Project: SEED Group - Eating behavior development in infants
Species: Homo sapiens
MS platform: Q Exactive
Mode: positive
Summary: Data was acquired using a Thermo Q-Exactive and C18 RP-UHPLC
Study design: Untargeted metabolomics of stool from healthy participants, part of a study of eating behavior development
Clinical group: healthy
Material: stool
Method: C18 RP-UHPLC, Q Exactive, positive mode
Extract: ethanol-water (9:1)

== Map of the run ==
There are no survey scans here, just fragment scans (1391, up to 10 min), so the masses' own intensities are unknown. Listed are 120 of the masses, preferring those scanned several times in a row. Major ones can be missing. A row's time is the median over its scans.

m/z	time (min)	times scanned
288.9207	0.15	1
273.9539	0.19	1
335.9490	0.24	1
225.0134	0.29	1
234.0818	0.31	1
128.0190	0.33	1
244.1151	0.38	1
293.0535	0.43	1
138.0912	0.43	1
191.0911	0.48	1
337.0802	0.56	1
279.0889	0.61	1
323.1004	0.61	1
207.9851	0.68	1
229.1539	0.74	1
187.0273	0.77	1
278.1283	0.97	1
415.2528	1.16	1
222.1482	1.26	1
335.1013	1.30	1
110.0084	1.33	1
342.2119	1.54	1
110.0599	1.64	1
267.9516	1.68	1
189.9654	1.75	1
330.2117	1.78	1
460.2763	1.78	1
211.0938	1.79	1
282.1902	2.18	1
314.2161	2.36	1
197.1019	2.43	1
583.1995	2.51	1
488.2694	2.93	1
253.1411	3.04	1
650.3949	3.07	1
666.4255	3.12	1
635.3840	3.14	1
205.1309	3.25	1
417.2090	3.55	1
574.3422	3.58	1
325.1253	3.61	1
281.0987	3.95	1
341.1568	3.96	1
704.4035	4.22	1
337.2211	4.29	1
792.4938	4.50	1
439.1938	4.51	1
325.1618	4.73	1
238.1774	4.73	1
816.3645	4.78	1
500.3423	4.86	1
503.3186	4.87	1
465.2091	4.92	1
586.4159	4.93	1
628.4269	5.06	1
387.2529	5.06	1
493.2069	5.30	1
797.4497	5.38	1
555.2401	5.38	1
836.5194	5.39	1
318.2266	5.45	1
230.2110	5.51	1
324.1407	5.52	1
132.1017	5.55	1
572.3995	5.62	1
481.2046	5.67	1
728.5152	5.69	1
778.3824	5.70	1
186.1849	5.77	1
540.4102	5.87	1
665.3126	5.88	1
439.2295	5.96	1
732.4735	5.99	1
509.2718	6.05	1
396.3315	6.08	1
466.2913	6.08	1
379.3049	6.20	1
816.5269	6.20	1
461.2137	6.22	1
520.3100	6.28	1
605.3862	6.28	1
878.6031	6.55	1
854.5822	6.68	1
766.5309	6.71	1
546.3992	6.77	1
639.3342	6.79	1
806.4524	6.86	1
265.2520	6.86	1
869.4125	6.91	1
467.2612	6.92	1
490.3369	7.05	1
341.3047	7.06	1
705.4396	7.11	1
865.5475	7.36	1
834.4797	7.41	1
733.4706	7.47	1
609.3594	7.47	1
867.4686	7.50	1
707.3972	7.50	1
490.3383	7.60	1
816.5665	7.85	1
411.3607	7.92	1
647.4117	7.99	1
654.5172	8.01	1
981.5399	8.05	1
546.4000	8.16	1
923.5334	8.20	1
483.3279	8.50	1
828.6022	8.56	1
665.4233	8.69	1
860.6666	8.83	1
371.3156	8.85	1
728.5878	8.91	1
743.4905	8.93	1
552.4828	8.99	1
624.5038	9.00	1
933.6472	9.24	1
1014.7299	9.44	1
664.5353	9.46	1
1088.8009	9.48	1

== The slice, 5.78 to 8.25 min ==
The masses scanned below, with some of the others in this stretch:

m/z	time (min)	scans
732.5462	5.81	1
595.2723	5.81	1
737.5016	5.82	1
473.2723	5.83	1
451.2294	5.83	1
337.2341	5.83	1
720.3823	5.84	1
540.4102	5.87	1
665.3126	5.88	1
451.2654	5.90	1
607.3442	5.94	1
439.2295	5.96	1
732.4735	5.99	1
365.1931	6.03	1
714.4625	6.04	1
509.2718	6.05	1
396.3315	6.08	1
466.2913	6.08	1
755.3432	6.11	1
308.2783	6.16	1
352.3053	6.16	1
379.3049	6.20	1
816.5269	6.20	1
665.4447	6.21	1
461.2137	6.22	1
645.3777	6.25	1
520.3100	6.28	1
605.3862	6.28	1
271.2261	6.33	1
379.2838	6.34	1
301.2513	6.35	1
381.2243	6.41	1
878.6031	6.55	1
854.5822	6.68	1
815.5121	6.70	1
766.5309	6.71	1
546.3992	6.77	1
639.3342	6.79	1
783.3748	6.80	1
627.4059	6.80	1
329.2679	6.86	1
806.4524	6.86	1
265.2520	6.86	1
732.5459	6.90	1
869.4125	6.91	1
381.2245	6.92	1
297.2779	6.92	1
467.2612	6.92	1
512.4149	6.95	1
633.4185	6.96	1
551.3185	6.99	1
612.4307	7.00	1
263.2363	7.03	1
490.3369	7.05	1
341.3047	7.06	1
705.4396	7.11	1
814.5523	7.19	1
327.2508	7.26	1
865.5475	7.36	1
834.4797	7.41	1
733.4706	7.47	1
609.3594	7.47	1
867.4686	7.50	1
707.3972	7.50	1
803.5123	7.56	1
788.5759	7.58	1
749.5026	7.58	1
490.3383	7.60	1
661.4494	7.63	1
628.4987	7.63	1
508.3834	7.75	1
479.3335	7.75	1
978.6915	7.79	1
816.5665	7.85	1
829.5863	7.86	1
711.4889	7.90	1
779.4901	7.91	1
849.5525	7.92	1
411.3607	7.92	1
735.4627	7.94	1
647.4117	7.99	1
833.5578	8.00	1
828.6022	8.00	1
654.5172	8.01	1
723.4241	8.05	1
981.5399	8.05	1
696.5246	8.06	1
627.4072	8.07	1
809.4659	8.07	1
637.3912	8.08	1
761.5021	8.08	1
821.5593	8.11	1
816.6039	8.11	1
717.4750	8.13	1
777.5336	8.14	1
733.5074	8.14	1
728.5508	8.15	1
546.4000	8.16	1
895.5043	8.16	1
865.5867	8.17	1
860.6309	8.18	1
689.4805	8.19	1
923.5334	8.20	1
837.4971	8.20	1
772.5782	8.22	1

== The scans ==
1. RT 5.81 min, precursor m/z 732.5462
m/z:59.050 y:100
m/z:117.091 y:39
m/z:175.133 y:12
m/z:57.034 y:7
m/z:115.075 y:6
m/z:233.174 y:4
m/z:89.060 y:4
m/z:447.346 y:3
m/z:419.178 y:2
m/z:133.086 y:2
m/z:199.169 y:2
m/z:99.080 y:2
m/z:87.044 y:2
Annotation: C36H74O13, seen as [M+NH4]+; assigned to PPG (12), CC(O)COC(C)COC(C)COC(C)COC(C)COC(C)COC(C)COC(C)COC(C)COC(C)COC(C)COC(C)CO. Confidence 0.95.
Peak formulas, by exact mass: 233.174: C12H25O4+; 175.133: C9H19O3+; 117.091: C6H13O2+; 115.075: C6H11O2+; 59.050: C3H7O+; 57.034: C3H5O+
Chance of each structure for C36H74O13 [M+NH4]+: PPG (12), CC(O)COC(C)COC(C)COC(C)COC(C)COC(C)COC(C)COC(C)COC(C)COC(C)COC(C)COC(C)CO: 95%; something else: 5%

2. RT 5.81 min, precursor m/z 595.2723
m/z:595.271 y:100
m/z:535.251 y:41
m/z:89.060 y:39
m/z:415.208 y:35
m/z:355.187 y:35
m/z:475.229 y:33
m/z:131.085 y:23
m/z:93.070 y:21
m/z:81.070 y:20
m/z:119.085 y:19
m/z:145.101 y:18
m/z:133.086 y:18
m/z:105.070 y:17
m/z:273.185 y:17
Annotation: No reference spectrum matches. Candidate ion formulas, none certain: C28H44NaO12+ 0.14. Precursor loses C2H4O2 to 535.251, C6H12O6 to 415.208. Small ions: 145.101 C11H13+, 131.085 C10H11+, 119.085 C9H11+, 105.070 C8H9+, 93.070 C7H9+, 89.060 C4H9O2+, 81.070 C6H9+.

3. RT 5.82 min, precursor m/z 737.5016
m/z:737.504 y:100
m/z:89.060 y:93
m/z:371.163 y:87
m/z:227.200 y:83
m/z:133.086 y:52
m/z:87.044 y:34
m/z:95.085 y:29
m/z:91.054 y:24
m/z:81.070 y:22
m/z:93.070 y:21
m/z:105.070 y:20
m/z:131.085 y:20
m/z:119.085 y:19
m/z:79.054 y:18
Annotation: Appears at about the same time as scan 1, and the two masses fit one molecule, C36H74O13, as [M+NH4]+ there and [M+Na]+ here. [M+Na]+ of C36H74O13; best candidate, uncertain: PPG (12), CC(O)COC(C)COC(C)COC(C)COC(C)COC(C)COC(C)COC(C)COC(C)COC(C)COC(C)COC(C)CO. This ion alone may not settle the call. Confidence 0.68.
Peak formulas, by exact mass: 737.504: C36H74NaO13+ precursor; 227.200: C14H27O2+; 131.085: C10H11+; 119.085: C9H11+; 105.070: C8H9+; 95.085: C7H11+; 93.070: C7H9+; 91.054: C7H7+; 89.060: C4H9O2+; 87.044: C4H7O2+; 81.070: C6H9+; 79.054: C6H7+

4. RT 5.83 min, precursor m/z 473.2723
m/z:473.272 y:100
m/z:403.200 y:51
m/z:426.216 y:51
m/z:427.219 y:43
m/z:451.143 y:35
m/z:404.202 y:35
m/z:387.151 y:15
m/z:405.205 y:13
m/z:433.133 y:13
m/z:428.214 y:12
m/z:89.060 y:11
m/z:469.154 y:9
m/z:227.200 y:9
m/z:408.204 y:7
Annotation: Tentative composition C22H42NaO9+. A better scan would help confirm this. Much of the strong signal is not assigned to this ion.

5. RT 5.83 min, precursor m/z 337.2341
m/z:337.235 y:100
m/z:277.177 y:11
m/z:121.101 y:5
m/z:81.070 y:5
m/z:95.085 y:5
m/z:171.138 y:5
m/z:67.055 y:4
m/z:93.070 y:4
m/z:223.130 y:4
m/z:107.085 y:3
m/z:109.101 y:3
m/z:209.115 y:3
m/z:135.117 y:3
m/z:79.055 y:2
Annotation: Tentative composition C18H34NaO4+. Confidence 0.81.
Peak formulas, by exact mass: 337.235: C18H34NaO4+ precursor; 277.177: C15H26NaO3+ loss of C3H8O; 223.130: C11H20NaO3+; 209.115: C10H18NaO3+; 171.138: C10H19O2+; 135.117: C10H15+; 121.101: C9H13+; 109.101: C8H13+; 107.085: C8H11+; 95.085: C7H11+; 93.070: C7H9+; 81.070: C6H9+; 79.055: C6H7+; 67.055: C5H7+

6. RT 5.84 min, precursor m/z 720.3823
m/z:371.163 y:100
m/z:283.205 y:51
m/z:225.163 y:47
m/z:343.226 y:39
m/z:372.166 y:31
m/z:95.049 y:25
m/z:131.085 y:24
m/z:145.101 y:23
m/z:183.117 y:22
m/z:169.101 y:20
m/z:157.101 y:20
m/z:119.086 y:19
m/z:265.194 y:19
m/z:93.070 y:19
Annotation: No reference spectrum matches. Candidate ion formulas, none certain: C34H58NO15+ 0.15. Small ions: 169.101 C13H13+, 157.101 C12H13+, 145.101 C11H13+, 131.085 C10H11+, 119.086 C9H11+, 93.070 C7H9+.

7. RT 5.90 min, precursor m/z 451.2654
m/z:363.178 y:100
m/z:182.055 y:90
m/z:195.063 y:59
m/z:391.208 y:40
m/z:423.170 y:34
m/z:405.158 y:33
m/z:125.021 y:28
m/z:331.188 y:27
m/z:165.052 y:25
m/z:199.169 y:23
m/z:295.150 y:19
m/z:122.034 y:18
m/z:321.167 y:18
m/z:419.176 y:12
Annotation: Tentative composition C23H40NaO7+. This ion alone may not settle the call. Confidence 0.58.
Peak formulas, by exact mass: 391.208: C20H32NaO6+ loss of C3H8O; 363.178: C18H28NaO6+ loss of C5H12O; 321.167: C16H26NaO5+; 295.150: C14H24NaO5+; 199.169: C12H23O2+; 195.063: C8H12NaO4+; 165.052: C7H10NaO3+; 125.021: C4H6NaO3+

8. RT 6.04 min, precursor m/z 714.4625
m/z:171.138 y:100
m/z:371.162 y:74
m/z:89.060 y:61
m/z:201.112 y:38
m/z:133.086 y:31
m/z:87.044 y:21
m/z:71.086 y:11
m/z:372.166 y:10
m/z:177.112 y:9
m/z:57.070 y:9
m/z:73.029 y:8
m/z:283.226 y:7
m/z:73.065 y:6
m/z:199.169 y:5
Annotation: Tentative composition C34H68NO14+. This ion alone may not settle the call. Confidence 0.82.
Peak formulas, by exact mass: 371.162: C25H23O3+; 283.226: C17H31O3+; 201.112: C10H17O4+; 199.169: C12H23O2+; 177.112: C8H17O4+; 171.138: C10H19O2+; 89.060: C4H9O2+; 87.044: C4H7O2+; 73.065: C4H9O+; 73.029: C3H5O2+; 71.086: C5H11+; 57.070: C4H9+

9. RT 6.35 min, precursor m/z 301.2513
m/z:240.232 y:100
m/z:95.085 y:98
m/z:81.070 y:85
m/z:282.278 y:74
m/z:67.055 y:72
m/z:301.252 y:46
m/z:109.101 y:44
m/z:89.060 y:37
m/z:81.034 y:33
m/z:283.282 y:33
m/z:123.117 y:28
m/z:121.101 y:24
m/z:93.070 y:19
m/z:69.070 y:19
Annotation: Ion formula C21H33O+; adduct and structure open. Confidence 0.99.
Peak formulas, by exact mass: 301.252: C21H33O+ precursor; 123.117: C9H15+; 121.101: C9H13+; 109.101: C8H13+; 95.085: C7H11+; 93.070: C7H9+; 81.070: C6H9+; 81.034: C5H5O+; 69.070: C5H9+; 67.055: C5H7+

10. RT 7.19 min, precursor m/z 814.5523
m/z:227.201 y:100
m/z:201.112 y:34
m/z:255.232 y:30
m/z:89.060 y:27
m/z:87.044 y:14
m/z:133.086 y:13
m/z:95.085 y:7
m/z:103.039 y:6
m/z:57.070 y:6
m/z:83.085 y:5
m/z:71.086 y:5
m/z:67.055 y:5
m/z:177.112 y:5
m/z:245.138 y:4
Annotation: Tentative composition C40H80NO15+. This ion alone may not settle the call. Confidence 0.67.
Peak formulas, by exact mass: 255.232: C16H31O2+; 245.138: C12H21O5+; 227.201: C14H27O2+; 201.112: C10H17O4+; 177.112: C8H17O4+; 103.039: C4H7O3+; 95.085: C7H11+; 89.060: C4H9O2+; 87.044: C4H7O2+; 83.085: C6H11+; 71.086: C5H11+; 67.055: C5H7+; 57.070: C4H9+

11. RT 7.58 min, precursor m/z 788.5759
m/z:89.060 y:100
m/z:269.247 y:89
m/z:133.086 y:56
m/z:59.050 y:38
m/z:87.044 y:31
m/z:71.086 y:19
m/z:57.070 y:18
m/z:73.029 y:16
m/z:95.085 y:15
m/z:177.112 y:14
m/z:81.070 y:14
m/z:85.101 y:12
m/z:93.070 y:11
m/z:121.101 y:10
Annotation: Tentative composition C39H82NO14+. Confidence 0.51.
Peak formulas, by exact mass: 269.247: C17H33O2+; 177.112: C8H17O4+; 121.101: C9H13+; 95.085: C7H11+; 93.070: C7H9+; 89.060: C4H9O2+; 87.044: C4H7O2+; 85.101: C6H13+; 81.070: C6H9+; 73.029: C3H5O2+; 71.086: C5H11+; 59.050: C3H7O+; 57.070: C4H9+
Chance of each structure for C39H78O14 [M+NH4]+: CCCCCCCCCCCCCCC(=O)OCCOCCOCCOCCOCCOCCOCCOCCOCCOCCOCCOCCO: 47%; something else: 53%

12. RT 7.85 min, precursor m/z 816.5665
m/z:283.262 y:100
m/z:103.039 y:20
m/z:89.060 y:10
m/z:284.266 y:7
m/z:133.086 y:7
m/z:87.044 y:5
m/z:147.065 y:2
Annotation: [M+NH4]+ of C40H78O15; a weak lead is CCCCCCCCCCCCCCCC(=O)OCCOCCOCCOCCOCCOCCOCCOCCOCCOCCOCCOCC(=O)O or something close to it. Confidence 0.65.
Peak formulas, by exact mass: 283.262: C18H35O2+; 103.039: C4H7O3+; 89.060: C4H9O2+; 87.044: C4H7O2+

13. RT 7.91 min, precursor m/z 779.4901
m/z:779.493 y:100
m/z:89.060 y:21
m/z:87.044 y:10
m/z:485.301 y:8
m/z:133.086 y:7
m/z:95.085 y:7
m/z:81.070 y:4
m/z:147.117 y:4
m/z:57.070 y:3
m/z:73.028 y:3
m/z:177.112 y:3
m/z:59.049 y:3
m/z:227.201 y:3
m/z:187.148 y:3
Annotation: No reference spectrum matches. No confident formula. Small ions: 147.117 C11H15+, 95.085 C7H11+, 89.060 C4H9O2+, 87.044 C4H7O2+, 81.070 C6H9+, 73.028 C3H5O2+, 59.049 C3H7O+, 57.070 C4H9+.

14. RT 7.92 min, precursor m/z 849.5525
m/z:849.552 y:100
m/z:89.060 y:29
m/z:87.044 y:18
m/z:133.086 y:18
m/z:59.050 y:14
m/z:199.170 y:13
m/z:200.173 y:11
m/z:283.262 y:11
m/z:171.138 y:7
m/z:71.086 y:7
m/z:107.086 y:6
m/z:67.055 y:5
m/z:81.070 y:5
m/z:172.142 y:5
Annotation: [M+Na]+ of C42H82O15; a weak lead is CCCCCCCCCC(=O)OCCOCCOCCOCCOCCOCCOCCOCCOCCOCCOCCOCCOC(=O)CCCCCCC or something close to it. This ion alone may not settle the call. Confidence 0.52.
Peak formulas, by exact mass: 849.552: C42H82NaO15+ precursor; 283.262: C18H35O2+; 199.170: C12H23O2+; 171.138: C10H19O2+; 107.086: C8H11+; 89.060: C4H9O2+; 87.044: C4H7O2+; 81.070: C6H9+; 71.086: C5H11+; 67.055: C5H7+; 59.050: C3H7O+

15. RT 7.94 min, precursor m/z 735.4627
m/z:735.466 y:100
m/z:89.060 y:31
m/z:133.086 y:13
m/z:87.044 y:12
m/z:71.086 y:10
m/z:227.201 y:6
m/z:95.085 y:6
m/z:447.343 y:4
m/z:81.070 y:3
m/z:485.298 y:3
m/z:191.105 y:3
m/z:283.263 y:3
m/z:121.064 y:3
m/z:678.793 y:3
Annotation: Tentative composition C36H72KO12+. This ion alone may not settle the call. Confidence 0.74.
Peak formulas, by exact mass: 735.466: C36H72KO12+ precursor; 485.298: C22H45O11+; 283.263: C18H35O2+; 227.201: C14H27O2+; 121.064: C8H9O+; 95.085: C7H11+; 89.060: C4H9O2+; 87.044: C4H7O2+; 81.070: C6H9+; 71.086: C5H11+

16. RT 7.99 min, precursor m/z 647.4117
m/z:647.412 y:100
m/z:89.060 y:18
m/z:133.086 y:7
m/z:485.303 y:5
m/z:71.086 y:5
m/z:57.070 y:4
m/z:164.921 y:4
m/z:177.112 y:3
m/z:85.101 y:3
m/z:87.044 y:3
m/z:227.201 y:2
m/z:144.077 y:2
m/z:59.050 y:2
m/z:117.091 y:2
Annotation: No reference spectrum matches. No confident formula. Small ions: 89.060 C4H9O2+, 87.044 C4H7O2+, 85.101 C6H13+, 71.086 C5H11+, 59.050 C3H7O+, 57.070 C4H9+.

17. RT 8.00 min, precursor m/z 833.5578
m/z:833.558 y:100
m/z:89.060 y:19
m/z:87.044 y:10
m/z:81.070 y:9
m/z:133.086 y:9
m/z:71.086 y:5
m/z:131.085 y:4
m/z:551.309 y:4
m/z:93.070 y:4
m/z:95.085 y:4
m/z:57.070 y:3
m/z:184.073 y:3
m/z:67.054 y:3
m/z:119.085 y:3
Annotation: Tentative composition C42H82NaO14+. This ion alone may not settle the call. Confidence 0.72.
Peak formulas, by exact mass: 833.558: C42H82NaO14+ precursor; 551.309: C26H47O12+; 131.085: C10H11+; 119.085: C9H11+; 95.085: C7H11+; 93.070: C7H9+; 89.060: C4H9O2+; 87.044: C4H7O2+; 81.070: C6H9+; 71.086: C5H11+; 67.054: C5H7+; 57.070: C4H9+

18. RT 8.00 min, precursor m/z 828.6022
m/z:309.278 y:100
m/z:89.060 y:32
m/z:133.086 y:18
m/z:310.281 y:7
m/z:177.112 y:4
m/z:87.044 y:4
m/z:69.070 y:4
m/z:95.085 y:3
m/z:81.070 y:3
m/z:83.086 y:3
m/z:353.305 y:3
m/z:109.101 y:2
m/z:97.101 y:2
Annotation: [M+NH4]+ of C42H82O14; a weak lead is CCCCCCCCC=CCCCCCCCC(=O)OCCOCCOCCOCCOCCOCCOCCOCCOCCOCCOCCOCCO or something close to it. Confidence 0.69.
Peak formulas, by exact mass: 309.278: C20H37O2+; 177.112: C8H17O4+; 89.060: C4H9O2+; 87.044: C4H7O2+

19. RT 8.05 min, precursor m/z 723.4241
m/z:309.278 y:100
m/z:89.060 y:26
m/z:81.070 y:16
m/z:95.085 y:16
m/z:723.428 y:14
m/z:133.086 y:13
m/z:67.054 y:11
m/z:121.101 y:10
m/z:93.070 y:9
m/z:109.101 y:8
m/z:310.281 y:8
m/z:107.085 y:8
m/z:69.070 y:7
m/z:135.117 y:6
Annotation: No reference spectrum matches. No confident formula. Small ions: 135.117 C10H15+, 121.101 C9H13+, 109.101 C8H13+, 107.085 C8H11+, 95.085 C7H11+, 93.070 C7H9+, 89.060 C4H9O2+, 81.070 C6H9+, 69.070 C5H9+, 67.054 C5H7+.

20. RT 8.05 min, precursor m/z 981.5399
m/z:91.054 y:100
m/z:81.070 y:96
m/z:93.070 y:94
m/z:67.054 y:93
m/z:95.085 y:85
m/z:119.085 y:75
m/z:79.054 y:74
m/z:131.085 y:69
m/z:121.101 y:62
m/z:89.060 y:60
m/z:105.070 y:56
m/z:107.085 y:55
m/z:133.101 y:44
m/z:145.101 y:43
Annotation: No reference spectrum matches. No confident formula. Small ions: 145.101 C11H13+, 131.085 C10H11+, 121.101 C9H13+, 119.085 C9H11+, 107.085 C8H11+, 105.070 C8H9+, 95.085 C7H11+, 93.070 C7H9+, 91.054 C7H7+, 89.060 C4H9O2+, 81.070 C6H9+, 79.054 C6H7+, 67.054 C5H7+.

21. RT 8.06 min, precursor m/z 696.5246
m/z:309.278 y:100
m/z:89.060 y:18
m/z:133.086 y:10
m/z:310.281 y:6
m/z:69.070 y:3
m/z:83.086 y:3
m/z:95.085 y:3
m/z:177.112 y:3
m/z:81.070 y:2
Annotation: [M+NH4]+ of C36H70O11; a weak lead is CCCCCCCCC=CCCCCCCCC(=O)OCCOCCOCCOCCOCCOCCOCCOCCOCCO or something close to it. Confidence 0.65.
Peak formulas, by exact mass: 309.278: C20H37O2+; 89.060: C4H9O2+

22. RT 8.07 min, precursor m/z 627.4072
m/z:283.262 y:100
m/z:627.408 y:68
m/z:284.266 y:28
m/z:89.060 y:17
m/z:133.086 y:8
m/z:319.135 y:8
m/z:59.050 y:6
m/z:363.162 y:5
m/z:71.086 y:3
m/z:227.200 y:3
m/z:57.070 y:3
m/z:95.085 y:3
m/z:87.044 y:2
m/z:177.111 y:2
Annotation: Tentative composition C32H60NaO10+. Confidence 0.59.
Peak formulas, by exact mass: 627.408: C32H60NaO10+ precursor; 319.135: C12H24NaO8+; 283.262: C18H35O2+; 89.060: C4H9O2+; 59.050: C3H7O+
Chance of each structure for C32H60O10 [M+Na]+: Tween 80, CCCCCCCCC=CCCCCCCCC(=O)OCCOCC(OCCO)C1OCC(OCCO)C1OCCO: 14%; CCCCCCCCC=CCCCCCCCC(=O)OCCOCCOCCOCCOCCOCCOCC(=O)O (in silico): 3%; something else: 83%

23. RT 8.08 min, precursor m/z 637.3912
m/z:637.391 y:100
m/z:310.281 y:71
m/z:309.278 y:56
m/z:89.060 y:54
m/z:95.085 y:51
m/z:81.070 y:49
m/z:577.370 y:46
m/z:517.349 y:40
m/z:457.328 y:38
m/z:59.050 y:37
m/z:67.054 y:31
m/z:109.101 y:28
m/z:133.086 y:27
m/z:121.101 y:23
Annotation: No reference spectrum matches. No confident formula. Precursor loses C2H4O2 to 577.370, C6H12O6 to 457.328. Small ions: 121.101 C9H13+, 109.101 C8H13+, 95.085 C7H11+, 89.060 C4H9O2+, 81.070 C6H9+, 67.054 C5H7+, 59.050 C3H7O+.

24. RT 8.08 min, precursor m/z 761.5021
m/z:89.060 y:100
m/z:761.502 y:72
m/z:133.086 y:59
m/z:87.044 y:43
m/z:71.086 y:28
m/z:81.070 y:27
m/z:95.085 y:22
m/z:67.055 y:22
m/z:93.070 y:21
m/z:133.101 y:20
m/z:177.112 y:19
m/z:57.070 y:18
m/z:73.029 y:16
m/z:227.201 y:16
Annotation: [M+Na]+ of C38H74O13; a weak lead is CCCCCCCCCCCC(=O)OCCOCCOCCOCCOCCOCCOCCOCCOCCOCCOC(=O)CCCCC or something close to it. This ion alone may not settle the call. Confidence 0.66.
Peak formulas, by exact mass: 761.502: C38H74NaO13+ precursor; 227.201: C14H27O2+; 177.112: C8H17O4+; 95.085: C7H11+; 93.070: C7H9+; 89.060: C4H9O2+; 87.044: C4H7O2+; 81.070: C6H9+; 73.029: C3H5O2+; 71.086: C5H11+; 67.055: C5H7+; 57.070: C4H9+

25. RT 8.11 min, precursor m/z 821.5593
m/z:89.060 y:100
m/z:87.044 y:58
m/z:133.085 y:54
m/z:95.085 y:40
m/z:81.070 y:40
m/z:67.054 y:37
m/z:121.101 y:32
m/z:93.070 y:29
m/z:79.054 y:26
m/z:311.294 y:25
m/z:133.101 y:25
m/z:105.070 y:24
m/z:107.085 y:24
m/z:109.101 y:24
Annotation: Likely formula C41H82O14 ([M+Na]+, ion C41H82NaO14+). This ion alone may not settle the call. Confidence 0.78.
Peak formulas, by exact mass: 311.294: C20H39O2+; 121.101: C9H13+; 109.101: C8H13+; 107.085: C8H11+; 105.070: C8H9+; 95.085: C7H11+; 93.070: C7H9+; 89.060: C4H9O2+; 87.044: C4H7O2+; 81.070: C6H9+; 79.054: C6H7+; 67.054: C5H7+

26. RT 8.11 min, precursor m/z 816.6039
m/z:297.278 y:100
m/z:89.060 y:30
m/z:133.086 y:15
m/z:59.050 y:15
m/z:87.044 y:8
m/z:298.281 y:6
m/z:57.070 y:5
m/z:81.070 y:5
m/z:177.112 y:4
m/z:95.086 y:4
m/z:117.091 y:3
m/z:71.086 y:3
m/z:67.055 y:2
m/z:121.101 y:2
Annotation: Appears at about the same time as scan 25, and together they fit one molecule, C41H82O14, as [M+Na]+ there and [M+NH4]+ here. That would make the ion C41H86NO14+.
Peak formulas, by exact mass: 297.278: C19H37O2+; 177.112: C8H17O4+; 89.060: C4H9O2+; 87.044: C4H7O2+; 81.070: C6H9+; 59.050: C3H7O+; 57.070: C4H9+
Chance of each structure for C41H82O14 [M+NH4]+: CCCCCCCCCCCCCCCCC(=O)OCCOCCOCCOCCOCCOCCOCCOCCOCCOCCOCCOCCO (in silico): 13%; something else: 87%

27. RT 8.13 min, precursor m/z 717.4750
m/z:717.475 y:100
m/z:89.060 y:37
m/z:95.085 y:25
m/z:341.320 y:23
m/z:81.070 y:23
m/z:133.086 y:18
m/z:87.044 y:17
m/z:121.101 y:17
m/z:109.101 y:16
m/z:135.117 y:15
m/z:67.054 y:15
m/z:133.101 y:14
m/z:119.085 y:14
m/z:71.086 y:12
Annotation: [M+Na]+ of C36H70O12; a weak lead is CCCCCCCCCCCC(=O)OCCOCCOCCOCCOCCOCCOCCOCCOCCOC(=O)CCCCC or something close to it. This ion alone may not settle the call. Confidence 0.60.
Peak formulas, by exact mass: 717.475: C36H70NaO12+ precursor; 135.117: C10H15+; 121.101: C9H13+; 119.085: C9H11+; 109.101: C8H13+; 95.085: C7H11+; 89.060: C4H9O2+; 87.044: C4H7O2+; 81.070: C6H9+; 71.086: C5H11+; 67.054: C5H7+

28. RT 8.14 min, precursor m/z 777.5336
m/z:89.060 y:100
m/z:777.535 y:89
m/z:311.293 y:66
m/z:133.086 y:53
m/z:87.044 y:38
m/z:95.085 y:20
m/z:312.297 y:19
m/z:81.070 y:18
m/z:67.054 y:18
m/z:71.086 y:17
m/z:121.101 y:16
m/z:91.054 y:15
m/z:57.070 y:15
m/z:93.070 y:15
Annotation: Tentative composition C39H78NaO13+. This ion alone may not settle the call. Confidence 0.71.
Peak formulas, by exact mass: 777.535: C39H78NaO13+ precursor; 311.293: C20H39O2+; 121.101: C9H13+; 95.085: C7H11+; 93.070: C7H9+; 91.054: C7H7+; 89.060: C4H9O2+; 87.044: C4H7O2+; 81.070: C6H9+; 71.086: C5H11+; 67.054: C5H7+; 57.070: C4H9+

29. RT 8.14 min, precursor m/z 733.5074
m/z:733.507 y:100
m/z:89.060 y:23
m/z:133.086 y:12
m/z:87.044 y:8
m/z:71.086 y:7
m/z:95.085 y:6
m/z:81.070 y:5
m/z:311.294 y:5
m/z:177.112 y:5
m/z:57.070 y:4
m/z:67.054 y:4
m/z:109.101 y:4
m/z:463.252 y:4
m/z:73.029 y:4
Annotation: Likely formula C37H74O12 ([M+Na]+, ion C37H74NaO12+). This ion alone may not settle the call. Confidence 0.81.
Peak formulas, by exact mass: 733.507: C37H74NaO12+ precursor; 463.252: C20H40NaO10+; 311.294: C20H39O2+; 177.112: C8H17O4+; 109.101: C8H13+; 95.085: C7H11+; 89.060: C4H9O2+; 87.044: C4H7O2+; 81.070: C6H9+; 73.029: C3H5O2+; 71.086: C5H11+; 67.054: C5H7+; 57.070: C4H9+

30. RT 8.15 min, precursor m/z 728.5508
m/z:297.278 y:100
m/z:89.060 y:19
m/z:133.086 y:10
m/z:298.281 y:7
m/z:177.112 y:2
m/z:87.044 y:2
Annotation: Appears at about the same time as scan 29, and the two masses fit one molecule, C37H74O12, as [M+Na]+ there and [M+NH4]+ here. So this ion is probably C37H78NO12+.
Peak formulas, by exact mass: 297.278: C19H37O2+; 89.060: C4H9O2+
Chance of each structure for C37H74O12 [M+NH4]+: CCCCCCCCCCCCCCCCC(=O)OCCOCCOCCOCCOCCOCCOCCOCCOCCOCCO (in silico): 19%; something else: 81%

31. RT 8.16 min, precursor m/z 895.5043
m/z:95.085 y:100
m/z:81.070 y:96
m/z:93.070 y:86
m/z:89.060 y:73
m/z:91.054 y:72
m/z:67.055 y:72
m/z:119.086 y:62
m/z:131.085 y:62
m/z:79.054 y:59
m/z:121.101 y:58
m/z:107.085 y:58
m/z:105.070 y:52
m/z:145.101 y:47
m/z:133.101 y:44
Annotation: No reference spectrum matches. No confident formula. Small ions: 145.101 C11H13+, 131.085 C10H11+, 121.101 C9H13+, 119.086 C9H11+, 107.085 C8H11+, 105.070 C8H9+, 95.085 C7H11+, 93.070 C7H9+, 91.054 C7H7+, 89.060 C4H9O2+, 81.070 C6H9+, 79.054 C6H7+, 67.055 C5H7+.

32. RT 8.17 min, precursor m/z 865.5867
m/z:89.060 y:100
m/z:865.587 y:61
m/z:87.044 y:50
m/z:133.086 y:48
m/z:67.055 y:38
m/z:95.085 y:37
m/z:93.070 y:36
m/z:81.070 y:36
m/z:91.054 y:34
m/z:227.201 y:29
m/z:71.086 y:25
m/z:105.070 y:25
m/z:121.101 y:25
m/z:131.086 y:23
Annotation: Likely formula C43H86O15 ([M+Na]+, ion C43H86NaO15+). This ion alone may not settle the call. Confidence 0.77.
Peak formulas, by exact mass: 865.587: C43H86NaO15+ precursor; 227.201: C14H27O2+; 131.086: C10H11+; 121.101: C9H13+; 105.070: C8H9+; 95.085: C7H11+; 93.070: C7H9+; 91.054: C7H7+; 89.060: C4H9O2+; 87.044: C4H7O2+; 81.070: C6H9+; 71.086: C5H11+; 67.055: C5H7+

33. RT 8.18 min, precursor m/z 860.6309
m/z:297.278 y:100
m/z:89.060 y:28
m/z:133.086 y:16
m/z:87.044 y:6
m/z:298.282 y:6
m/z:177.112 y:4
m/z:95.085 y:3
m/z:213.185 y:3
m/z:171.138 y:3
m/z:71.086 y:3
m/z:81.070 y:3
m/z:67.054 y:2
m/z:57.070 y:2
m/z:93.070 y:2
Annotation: Comes out with scan 32, and together they fit one molecule, C43H86O15, as [M+Na]+ there and [M+NH4]+ here. That would make the ion C43H90NO15+.
Peak formulas, by exact mass: 297.278: C19H37O2+; 89.060: C4H9O2+; 87.044: C4H7O2+
Chance of each structure for C43H86O15 [M+NH4]+: CCCCCCCCCCCCCCCCC(=O)OCCOCCOCCOCCOCCOCCOCCOCCOCCOCCOCCOCCOCCO (in silico): 18%; something else: 82%

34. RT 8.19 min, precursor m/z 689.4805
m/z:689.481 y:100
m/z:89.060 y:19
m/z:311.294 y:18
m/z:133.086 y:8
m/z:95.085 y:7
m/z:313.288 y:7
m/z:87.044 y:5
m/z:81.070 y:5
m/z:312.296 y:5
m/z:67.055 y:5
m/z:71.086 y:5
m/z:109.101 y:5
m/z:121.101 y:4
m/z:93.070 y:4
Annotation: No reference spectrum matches. Candidate ion formulas, none certain: C37H69O11+ 0.19. Small ions: 121.101 C9H13+, 109.101 C8H13+, 95.085 C7H11+, 93.070 C7H9+, 89.060 C4H9O2+, 87.044 C4H7O2+, 81.070 C6H9+, 71.086 C5H11+, 67.055 C5H7+.

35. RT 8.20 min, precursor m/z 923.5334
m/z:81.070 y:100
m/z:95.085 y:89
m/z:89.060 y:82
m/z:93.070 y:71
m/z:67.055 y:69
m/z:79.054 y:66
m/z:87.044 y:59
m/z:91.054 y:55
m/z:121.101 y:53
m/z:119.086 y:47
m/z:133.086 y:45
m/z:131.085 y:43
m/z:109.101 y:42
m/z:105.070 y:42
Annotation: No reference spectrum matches. No confident formula. Small ions: 131.085 C10H11+, 121.101 C9H13+, 119.086 C9H11+, 109.101 C8H13+, 105.070 C8H9+, 95.085 C7H11+, 93.070 C7H9+, 91.054 C7H7+, 89.060 C4H9O2+, 87.044 C4H7O2+, 81.070 C6H9+, 79.054 C6H7+, 67.055 C5H7+.

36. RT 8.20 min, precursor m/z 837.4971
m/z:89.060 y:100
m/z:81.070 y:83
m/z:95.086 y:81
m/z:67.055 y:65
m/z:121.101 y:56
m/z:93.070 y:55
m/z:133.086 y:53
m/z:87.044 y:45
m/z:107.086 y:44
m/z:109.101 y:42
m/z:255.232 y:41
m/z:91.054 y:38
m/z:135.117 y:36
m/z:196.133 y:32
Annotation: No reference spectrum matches. No confident formula. Small ions: 135.117 C10H15+, 121.101 C9H13+, 109.101 C8H13+, 107.086 C8H11+, 95.086 C7H11+, 93.070 C7H9+, 91.054 C7H7+, 89.060 C4H9O2+, 87.044 C4H7O2+, 81.070 C6H9+, 67.055 C5H7+.

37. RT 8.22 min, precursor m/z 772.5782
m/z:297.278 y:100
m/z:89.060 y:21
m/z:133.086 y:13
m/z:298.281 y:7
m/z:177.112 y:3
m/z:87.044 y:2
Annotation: Likely formula C39H78O13 ([M+NH4]+, ion C39H82NO13+). Confidence 0.83.
Peak formulas, by exact mass: 297.278: C19H37O2+; 89.060: C4H9O2+
Chance of each structure for C39H78O13 [M+NH4]+: CCCCCCCCCCCCCCCCC(=O)OCCOCCOCCOCCOCCOCCOCCOCCOCCOCCOCCO (in silico): 19%; something else: 81%

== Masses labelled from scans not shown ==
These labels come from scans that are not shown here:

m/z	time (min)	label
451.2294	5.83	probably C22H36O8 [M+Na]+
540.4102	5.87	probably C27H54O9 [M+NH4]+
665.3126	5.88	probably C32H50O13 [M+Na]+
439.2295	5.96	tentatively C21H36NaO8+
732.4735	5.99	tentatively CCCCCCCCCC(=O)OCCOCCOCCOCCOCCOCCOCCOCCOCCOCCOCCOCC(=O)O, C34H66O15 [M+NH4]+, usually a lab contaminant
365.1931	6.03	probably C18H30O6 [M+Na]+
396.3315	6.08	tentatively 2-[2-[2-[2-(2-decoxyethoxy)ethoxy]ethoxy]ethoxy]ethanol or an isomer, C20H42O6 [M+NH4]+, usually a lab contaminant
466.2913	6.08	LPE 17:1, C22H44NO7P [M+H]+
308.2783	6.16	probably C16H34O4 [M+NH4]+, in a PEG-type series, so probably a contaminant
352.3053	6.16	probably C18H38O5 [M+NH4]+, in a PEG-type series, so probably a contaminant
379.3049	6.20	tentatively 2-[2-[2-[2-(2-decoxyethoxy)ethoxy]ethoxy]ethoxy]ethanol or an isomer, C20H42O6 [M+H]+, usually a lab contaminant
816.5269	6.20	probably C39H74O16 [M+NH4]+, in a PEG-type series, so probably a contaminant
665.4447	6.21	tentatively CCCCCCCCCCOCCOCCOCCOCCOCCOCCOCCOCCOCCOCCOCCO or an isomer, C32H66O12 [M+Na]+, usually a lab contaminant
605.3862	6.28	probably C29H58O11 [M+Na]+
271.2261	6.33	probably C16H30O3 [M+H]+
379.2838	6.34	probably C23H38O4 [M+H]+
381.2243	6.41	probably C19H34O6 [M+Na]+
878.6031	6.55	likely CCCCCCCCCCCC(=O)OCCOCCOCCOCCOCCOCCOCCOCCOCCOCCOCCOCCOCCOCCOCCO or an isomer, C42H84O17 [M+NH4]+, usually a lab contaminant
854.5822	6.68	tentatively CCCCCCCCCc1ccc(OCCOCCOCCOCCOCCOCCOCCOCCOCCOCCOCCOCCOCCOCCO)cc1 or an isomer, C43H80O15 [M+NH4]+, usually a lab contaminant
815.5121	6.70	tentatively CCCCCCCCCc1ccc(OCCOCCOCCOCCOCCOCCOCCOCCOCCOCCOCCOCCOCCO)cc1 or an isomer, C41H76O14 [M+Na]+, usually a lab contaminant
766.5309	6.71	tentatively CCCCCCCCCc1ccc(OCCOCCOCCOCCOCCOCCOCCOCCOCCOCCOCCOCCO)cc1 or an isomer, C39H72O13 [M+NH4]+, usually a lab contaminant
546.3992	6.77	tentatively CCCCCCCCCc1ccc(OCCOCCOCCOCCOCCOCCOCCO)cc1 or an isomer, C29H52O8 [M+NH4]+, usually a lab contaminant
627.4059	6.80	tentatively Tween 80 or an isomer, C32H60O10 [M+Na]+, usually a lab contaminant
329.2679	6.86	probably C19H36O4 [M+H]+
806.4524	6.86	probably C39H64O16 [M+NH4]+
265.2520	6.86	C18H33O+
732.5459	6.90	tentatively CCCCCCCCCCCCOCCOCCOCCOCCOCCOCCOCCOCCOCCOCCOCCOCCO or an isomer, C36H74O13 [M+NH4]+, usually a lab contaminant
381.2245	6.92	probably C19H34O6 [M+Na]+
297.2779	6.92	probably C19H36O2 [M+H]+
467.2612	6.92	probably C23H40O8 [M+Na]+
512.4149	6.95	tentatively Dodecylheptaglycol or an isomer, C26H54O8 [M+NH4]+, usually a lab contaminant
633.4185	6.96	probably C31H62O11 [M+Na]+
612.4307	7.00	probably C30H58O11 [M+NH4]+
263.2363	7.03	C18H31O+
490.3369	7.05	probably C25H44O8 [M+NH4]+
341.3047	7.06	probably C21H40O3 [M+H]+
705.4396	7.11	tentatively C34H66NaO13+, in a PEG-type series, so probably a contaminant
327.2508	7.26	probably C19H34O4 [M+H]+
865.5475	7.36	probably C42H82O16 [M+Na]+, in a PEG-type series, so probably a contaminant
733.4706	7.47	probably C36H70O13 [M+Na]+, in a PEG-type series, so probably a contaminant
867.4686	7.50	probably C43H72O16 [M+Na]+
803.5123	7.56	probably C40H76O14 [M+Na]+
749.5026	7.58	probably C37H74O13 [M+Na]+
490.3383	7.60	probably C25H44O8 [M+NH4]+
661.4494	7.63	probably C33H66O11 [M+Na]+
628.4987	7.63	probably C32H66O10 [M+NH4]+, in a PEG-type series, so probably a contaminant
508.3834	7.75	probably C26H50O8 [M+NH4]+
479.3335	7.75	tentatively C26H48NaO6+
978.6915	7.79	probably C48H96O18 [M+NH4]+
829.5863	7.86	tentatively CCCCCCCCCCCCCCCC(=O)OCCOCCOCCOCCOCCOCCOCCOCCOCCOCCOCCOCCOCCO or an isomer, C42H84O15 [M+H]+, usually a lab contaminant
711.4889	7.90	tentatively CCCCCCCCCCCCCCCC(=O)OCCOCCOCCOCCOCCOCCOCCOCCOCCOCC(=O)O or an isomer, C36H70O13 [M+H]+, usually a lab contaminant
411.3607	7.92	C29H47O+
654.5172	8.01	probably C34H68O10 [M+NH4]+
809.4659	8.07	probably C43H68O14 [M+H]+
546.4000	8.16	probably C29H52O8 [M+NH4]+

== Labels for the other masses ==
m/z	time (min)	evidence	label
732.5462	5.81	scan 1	PPG (12), C36H74O13 [M+NH4]+, usually a lab contaminant
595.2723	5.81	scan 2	unlabelled
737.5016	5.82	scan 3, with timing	probably [M+Na]+ of the molecule that gives 732.5462 (PPG (12)), usually a lab contaminant
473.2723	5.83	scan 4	tentatively C22H42NaO9+ (the spectrum may be mixed)
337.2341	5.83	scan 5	tentatively C18H34NaO4+
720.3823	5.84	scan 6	unlabelled
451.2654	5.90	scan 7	tentatively C23H40NaO7+
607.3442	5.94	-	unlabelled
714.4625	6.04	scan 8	tentatively C34H68NO14+
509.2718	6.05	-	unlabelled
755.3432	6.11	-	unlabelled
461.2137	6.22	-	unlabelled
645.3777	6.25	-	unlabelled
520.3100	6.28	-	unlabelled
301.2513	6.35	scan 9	C21H33O+
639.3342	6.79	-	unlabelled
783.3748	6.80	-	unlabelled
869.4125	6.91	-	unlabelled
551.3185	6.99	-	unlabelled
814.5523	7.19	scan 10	tentatively C40H80NO15+
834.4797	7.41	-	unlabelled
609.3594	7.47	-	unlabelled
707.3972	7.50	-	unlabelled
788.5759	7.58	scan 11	tentatively C39H82NO14+
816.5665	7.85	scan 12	tentatively CCCCCCCCCCCCCCCC(=O)OCCOCCOCCOCCOCCOCCOCCOCCOCCOCCOCCOCC(=O)O or an isomer, C40H78O15 [M+NH4]+, usually a lab contaminant
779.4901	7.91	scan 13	unlabelled
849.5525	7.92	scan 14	tentatively CCCCCCCCCC(=O)OCCOCCOCCOCCOCCOCCOCCOCCOCCOCCOCCOCCOC(=O)CCCCCCC or an isomer, C42H82O15 [M+Na]+, usually a lab contaminant
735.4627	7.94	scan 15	tentatively C36H72KO12+
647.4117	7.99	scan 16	unlabelled
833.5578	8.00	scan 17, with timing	probably [M+Na]+ of the molecule that gives 828.6022 (C42H82O14), usually a lab contaminant
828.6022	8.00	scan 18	tentatively CCCCCCCCC=CCCCCCCCC(=O)OCCOCCOCCOCCOCCOCCOCCOCCOCCOCCOCCOCCO or an isomer, C42H82O14 [M+NH4]+, usually a lab contaminant
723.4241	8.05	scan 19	unlabelled
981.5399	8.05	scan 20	unlabelled
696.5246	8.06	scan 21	tentatively CCCCCCCCC=CCCCCCCCC(=O)OCCOCCOCCOCCOCCOCCOCCOCCOCCO or an isomer, C36H70O11 [M+NH4]+, usually a lab contaminant
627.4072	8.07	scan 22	tentatively C32H60NaO10+
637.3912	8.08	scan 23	unlabelled
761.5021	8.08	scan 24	tentatively CCCCCCCCCCCC(=O)OCCOCCOCCOCCOCCOCCOCCOCCOCCOCCOC(=O)CCCCC or an isomer, C38H74O13 [M+Na]+, usually a lab contaminant
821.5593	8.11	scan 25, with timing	probably [M+Na]+ of the molecule that gives 816.6039 (C41H82O14)
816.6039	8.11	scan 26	probably C41H82O14 [M+NH4]+
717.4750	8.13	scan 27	tentatively CCCCCCCCCCCC(=O)OCCOCCOCCOCCOCCOCCOCCOCCOCCOC(=O)CCCCC or an isomer, C36H70O12 [M+Na]+, usually a lab contaminant
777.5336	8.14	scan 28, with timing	probably [M+Na]+ of the molecule that gives 772.5782 (C39H78O13)
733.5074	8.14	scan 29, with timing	probably [M+Na]+ of the molecule that gives 728.5508 (C37H74O12)
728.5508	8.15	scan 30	probably C37H74O12 [M+NH4]+
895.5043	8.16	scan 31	unlabelled
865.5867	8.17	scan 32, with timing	probably [M+Na]+ of the molecule that gives 860.6309 (C43H86O15)
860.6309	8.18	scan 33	probably C43H86O15 [M+NH4]+
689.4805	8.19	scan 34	unlabelled
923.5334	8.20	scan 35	unlabelled
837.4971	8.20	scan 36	unlabelled
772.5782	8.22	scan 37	probably C39H78O13 [M+NH4]+

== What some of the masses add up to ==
- At 5.81 min, 2 masses probably come from one molecule, PPG (12) (C36H74O13), usually a lab contaminant: 732.5462 [M+NH4]+ and 737.5016 [M+Na]+.
- At 8.00 min, 2 masses probably come from one molecule, tentatively CCCCCCCCC=CCCCCCCCC(=O)OCCOCCOCCOCCOCCOCCOCCOCCOCCOCCOCCOCCO or an isomer (C42H82O14), usually a lab contaminant: 828.6022 [M+NH4]+ and 833.5578 [M+Na]+.
- At 8.11 min, 2 masses probably come from one molecule, C41H82O14: 816.6039 [M+NH4]+ and 821.5593 [M+Na]+.
- At 8.15 min, 2 masses probably come from one molecule, C37H74O12: 728.5508 [M+NH4]+ and 733.5074 [M+Na]+.
- At 8.18 min, 2 masses probably come from one molecule, C43H86O15: 860.6309 [M+NH4]+ and 865.5867 [M+Na]+.
- At 8.22 min, 2 masses probably come from one molecule, C39H78O13: 772.5782 [M+NH4]+ and 777.5336 [M+Na]+.